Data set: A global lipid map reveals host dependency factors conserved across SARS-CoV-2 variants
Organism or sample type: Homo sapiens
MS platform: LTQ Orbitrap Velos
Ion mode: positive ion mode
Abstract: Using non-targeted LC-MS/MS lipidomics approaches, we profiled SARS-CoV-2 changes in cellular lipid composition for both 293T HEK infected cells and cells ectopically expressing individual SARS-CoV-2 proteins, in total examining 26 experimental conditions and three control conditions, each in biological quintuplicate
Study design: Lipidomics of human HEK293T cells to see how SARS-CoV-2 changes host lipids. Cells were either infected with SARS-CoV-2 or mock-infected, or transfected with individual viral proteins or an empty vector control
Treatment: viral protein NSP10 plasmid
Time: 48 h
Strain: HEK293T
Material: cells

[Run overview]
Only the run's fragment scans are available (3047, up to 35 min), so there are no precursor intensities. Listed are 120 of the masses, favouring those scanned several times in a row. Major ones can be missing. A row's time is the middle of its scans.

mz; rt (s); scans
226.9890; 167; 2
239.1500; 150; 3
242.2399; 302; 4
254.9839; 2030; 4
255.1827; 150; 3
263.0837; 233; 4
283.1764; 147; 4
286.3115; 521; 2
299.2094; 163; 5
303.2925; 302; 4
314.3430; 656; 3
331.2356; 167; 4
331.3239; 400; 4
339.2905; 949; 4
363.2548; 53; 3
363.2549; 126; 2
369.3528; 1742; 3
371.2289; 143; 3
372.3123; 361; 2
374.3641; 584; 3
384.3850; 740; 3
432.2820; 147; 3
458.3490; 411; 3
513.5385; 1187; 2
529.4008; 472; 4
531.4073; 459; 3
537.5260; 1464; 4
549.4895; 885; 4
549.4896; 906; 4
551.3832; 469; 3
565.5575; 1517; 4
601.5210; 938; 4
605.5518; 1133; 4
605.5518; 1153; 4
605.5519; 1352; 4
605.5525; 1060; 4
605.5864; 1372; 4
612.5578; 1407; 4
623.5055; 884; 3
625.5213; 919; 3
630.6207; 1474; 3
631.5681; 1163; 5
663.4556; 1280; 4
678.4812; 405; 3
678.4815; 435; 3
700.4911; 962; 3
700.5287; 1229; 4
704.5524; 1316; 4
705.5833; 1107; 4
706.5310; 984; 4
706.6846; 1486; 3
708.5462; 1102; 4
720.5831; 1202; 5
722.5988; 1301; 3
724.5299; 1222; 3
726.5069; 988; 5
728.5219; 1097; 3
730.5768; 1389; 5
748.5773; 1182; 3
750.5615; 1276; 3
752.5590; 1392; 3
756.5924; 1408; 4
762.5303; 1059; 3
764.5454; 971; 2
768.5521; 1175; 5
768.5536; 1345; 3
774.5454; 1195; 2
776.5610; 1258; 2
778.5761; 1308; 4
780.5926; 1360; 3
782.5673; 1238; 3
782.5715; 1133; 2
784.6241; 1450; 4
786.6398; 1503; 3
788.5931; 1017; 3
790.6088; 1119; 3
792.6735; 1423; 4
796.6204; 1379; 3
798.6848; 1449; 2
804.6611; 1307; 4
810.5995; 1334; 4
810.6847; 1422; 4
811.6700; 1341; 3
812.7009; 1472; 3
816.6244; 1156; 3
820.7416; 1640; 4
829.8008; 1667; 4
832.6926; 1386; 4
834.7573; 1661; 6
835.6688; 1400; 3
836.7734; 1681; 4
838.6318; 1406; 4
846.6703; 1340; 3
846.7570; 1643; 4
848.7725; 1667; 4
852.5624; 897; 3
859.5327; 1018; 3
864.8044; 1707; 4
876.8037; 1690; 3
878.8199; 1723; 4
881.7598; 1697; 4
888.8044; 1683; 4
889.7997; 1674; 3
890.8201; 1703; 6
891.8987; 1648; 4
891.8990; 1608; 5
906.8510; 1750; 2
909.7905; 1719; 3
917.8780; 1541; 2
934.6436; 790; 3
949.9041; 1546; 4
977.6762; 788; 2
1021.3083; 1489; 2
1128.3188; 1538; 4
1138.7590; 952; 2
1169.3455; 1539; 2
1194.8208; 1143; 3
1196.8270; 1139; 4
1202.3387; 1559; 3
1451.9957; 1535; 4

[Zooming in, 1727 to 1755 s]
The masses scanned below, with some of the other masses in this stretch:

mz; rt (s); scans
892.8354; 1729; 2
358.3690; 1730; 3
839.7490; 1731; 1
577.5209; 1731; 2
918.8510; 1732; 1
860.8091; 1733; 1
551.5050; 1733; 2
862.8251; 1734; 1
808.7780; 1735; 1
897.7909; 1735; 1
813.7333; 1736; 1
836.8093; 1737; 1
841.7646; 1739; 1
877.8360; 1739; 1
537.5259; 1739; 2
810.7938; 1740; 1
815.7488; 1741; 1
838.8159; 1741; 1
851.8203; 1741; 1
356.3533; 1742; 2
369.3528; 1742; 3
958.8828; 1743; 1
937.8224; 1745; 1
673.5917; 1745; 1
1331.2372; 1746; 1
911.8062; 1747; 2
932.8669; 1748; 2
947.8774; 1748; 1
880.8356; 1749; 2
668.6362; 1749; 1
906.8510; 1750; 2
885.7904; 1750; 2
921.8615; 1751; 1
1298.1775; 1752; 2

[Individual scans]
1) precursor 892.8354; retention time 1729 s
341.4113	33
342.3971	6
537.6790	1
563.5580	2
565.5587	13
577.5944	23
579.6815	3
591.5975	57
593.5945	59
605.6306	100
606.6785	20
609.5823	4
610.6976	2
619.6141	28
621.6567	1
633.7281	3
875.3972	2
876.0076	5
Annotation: Tentative composition C56H110NO6+.

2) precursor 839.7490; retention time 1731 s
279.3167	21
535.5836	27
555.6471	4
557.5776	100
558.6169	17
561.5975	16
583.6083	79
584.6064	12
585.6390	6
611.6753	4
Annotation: Tentative composition C53H100NaO5+. Another ion of the same compound would help confirm this.

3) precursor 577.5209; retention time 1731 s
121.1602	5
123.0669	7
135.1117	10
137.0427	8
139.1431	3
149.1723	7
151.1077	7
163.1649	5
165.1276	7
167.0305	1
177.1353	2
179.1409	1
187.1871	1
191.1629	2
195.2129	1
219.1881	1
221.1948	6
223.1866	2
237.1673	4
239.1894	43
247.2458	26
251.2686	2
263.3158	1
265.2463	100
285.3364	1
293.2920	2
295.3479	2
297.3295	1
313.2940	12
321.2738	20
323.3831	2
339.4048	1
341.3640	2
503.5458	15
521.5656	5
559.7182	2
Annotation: Tentative composition C37H69O4+. This scan alone may not settle the call. Some main peaks are unassigned, so the spectrum may be mixed.

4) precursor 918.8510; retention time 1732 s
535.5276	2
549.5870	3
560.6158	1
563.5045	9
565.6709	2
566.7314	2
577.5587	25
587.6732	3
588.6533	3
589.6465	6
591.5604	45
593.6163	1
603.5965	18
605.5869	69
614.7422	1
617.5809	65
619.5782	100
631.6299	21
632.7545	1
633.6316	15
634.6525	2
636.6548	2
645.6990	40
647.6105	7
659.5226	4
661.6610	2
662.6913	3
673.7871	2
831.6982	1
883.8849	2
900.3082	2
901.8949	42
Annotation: Tentative composition C58H112NO6+.

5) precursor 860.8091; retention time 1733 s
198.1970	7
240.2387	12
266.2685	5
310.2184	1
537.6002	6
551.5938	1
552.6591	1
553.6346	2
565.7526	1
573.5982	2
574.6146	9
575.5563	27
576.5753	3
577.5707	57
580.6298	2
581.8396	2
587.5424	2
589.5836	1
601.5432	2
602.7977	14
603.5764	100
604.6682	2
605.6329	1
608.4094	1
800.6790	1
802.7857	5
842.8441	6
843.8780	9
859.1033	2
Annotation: Tentative composition C55H106NO5+.

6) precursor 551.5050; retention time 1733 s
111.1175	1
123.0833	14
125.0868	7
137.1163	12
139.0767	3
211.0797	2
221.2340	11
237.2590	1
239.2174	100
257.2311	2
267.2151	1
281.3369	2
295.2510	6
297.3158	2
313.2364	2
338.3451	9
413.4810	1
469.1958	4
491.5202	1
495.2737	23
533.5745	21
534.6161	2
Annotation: The ion is C35H67O4+. This scan alone may not settle the call.

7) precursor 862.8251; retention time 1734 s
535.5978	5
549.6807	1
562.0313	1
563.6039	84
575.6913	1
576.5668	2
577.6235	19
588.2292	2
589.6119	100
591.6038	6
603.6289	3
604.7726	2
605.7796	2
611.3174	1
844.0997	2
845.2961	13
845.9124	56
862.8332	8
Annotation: The ion is C55H108NO5+. This scan alone may not settle the call.

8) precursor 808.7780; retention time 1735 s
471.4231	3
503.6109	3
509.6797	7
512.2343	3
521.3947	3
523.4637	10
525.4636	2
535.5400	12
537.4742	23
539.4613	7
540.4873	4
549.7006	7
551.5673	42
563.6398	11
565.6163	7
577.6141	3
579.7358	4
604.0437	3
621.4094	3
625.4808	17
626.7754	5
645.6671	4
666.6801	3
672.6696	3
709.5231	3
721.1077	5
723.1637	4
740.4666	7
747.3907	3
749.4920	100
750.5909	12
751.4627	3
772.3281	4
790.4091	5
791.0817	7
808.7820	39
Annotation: Tentative composition C51H102NO5+. This scan alone may not settle the call.

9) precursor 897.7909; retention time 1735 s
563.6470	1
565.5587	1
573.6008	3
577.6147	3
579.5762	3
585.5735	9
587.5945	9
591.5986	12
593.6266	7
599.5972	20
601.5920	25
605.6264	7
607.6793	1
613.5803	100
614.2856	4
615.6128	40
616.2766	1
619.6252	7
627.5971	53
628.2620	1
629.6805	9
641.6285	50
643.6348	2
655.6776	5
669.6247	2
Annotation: Tentative composition C56H106NaO6+. Another ion of the same compound would help confirm this.

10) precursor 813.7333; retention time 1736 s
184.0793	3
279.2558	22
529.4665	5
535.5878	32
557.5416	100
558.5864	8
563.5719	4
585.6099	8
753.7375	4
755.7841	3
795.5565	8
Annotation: Tentative composition C51H98NaO5+. Another ion of the same compound would help confirm this.

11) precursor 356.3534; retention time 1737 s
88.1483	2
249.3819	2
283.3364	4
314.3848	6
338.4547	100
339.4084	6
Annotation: The ion is C22H46NO2+. Some main peaks are unassigned, so the spectrum may be mixed.

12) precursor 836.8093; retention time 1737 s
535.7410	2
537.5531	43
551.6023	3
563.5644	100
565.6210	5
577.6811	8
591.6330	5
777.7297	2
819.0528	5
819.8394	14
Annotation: Tentative composition C53H106NO5+. (p = 0.59)

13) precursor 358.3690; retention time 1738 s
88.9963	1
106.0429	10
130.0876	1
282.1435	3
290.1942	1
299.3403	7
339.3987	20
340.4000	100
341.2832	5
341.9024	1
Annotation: Tentative composition C22H48NO2+.

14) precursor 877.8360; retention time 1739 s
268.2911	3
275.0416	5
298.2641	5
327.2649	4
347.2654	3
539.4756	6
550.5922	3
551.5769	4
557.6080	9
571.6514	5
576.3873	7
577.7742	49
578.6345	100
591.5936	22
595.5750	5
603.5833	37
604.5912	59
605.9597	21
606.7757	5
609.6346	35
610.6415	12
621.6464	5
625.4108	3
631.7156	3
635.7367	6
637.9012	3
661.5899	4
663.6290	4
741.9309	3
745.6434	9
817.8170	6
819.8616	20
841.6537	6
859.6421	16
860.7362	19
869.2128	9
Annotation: Tentative composition C55H109N2O5+. This scan alone may not settle the call.

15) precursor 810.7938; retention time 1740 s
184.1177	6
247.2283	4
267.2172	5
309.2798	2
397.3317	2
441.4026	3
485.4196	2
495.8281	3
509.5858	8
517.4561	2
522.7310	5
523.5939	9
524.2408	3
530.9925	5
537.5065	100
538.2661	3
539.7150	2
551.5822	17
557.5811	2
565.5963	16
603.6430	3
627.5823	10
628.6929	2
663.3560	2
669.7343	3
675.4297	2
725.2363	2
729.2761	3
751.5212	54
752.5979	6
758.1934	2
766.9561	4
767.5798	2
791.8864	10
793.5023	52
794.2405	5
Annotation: Tentative composition C51H104NO5+.

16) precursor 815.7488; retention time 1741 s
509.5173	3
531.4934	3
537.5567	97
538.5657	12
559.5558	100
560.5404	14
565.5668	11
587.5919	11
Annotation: Tentative composition C51H100NaO5+. Another ion of the same compound would help confirm this.

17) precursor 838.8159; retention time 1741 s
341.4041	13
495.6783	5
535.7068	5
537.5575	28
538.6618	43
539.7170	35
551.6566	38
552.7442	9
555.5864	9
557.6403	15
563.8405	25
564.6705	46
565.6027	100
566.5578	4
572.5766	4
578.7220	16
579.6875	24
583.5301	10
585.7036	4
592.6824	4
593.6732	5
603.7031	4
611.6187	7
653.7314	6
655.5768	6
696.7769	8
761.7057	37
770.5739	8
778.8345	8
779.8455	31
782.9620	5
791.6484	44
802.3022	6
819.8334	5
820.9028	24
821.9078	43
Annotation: Tentative composition C53H106NO5+. What was isolated is the M+2 isotope of that ion.

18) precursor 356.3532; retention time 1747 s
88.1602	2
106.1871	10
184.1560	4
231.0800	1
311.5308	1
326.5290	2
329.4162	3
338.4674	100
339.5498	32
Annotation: The ion is C22H46NO2+. This scan alone may not settle the call. Some main peaks are unassigned, so the spectrum may be mixed.

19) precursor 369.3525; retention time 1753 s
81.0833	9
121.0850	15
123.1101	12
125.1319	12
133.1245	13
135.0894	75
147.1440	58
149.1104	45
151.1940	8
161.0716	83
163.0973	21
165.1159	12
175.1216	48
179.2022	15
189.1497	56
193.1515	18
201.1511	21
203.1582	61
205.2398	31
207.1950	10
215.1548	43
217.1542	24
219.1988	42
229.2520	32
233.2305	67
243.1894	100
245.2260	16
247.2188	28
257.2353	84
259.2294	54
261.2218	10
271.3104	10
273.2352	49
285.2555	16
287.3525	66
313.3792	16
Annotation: The ion is C27H45+. This scan alone may not settle the call. Some main peaks are unassigned, so the spectrum may be mixed.

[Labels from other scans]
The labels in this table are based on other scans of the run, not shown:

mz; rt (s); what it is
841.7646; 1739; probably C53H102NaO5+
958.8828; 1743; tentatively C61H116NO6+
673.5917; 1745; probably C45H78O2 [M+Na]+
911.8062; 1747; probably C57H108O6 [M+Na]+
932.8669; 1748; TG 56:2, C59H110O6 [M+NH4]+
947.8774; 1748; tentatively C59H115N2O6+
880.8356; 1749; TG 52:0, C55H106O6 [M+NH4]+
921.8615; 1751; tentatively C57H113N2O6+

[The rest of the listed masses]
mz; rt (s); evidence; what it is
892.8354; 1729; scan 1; tentatively C56H110NO6+
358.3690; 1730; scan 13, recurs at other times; tentatively C22H48NO2+ (perhaps background, or a peak's tail)
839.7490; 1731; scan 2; tentatively C53H100NaO5+
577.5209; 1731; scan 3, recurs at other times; tentatively C37H69O4+ (the spectrum may be mixed) (perhaps background, or a peak's tail)
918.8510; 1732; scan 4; tentatively C58H112NO6+
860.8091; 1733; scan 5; tentatively C55H106NO5+
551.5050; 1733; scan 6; probably C35H67O4+
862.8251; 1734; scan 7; probably C55H108NO5+
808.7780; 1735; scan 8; tentatively C51H102NO5+
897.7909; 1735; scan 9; tentatively C56H106NaO6+
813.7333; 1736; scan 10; tentatively C51H98NaO5+
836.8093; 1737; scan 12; tentatively C53H106NO5+
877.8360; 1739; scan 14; tentatively C55H109N2O5+
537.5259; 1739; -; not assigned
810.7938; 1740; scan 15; tentatively C51H104NO5+
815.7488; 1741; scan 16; tentatively C51H100NaO5+
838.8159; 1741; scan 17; perhaps an isotope peak of C53H106NO5+
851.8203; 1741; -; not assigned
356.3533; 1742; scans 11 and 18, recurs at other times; probably C22H46NO2+ (the spectrum may be mixed) (perhaps background, or a peak's tail)
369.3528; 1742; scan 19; probably C27H45+ (the spectrum may be mixed)
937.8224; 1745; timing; probably [M+Na]+ of the molecule that gives 932.8669 (TG 56:2)
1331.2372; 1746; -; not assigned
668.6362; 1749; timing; probably [M+NH4]+ of the molecule that gives 673.5917 (C45H78O2)
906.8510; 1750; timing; probably [M+NH4]+ of the molecule that gives 911.8062 (C57H108O6)
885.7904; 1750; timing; probably [M+Na]+ of the molecule that gives 880.8356 (TG 52:0)
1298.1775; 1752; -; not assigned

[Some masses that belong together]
- At 1745 s, 2 masses probably come from one molecule, C45H78O2: 673.5917 [M+Na]+ and 668.6362 [M+NH4]+.
- At 1747 s, 2 masses probably come from one molecule, C57H108O6: 911.8062 [M+Na]+ and 906.8510 [M+NH4]+.
- At 1748 s, 2 masses probably come from one molecule, TG 56:2 (C59H110O6): 932.8669 [M+NH4]+ and 937.8224 [M+Na]+.
- At 1749 s, 2 masses probably come from one molecule, TG 52:0 (C55H106O6): 880.8356 [M+NH4]+ and 885.7904 [M+Na]+.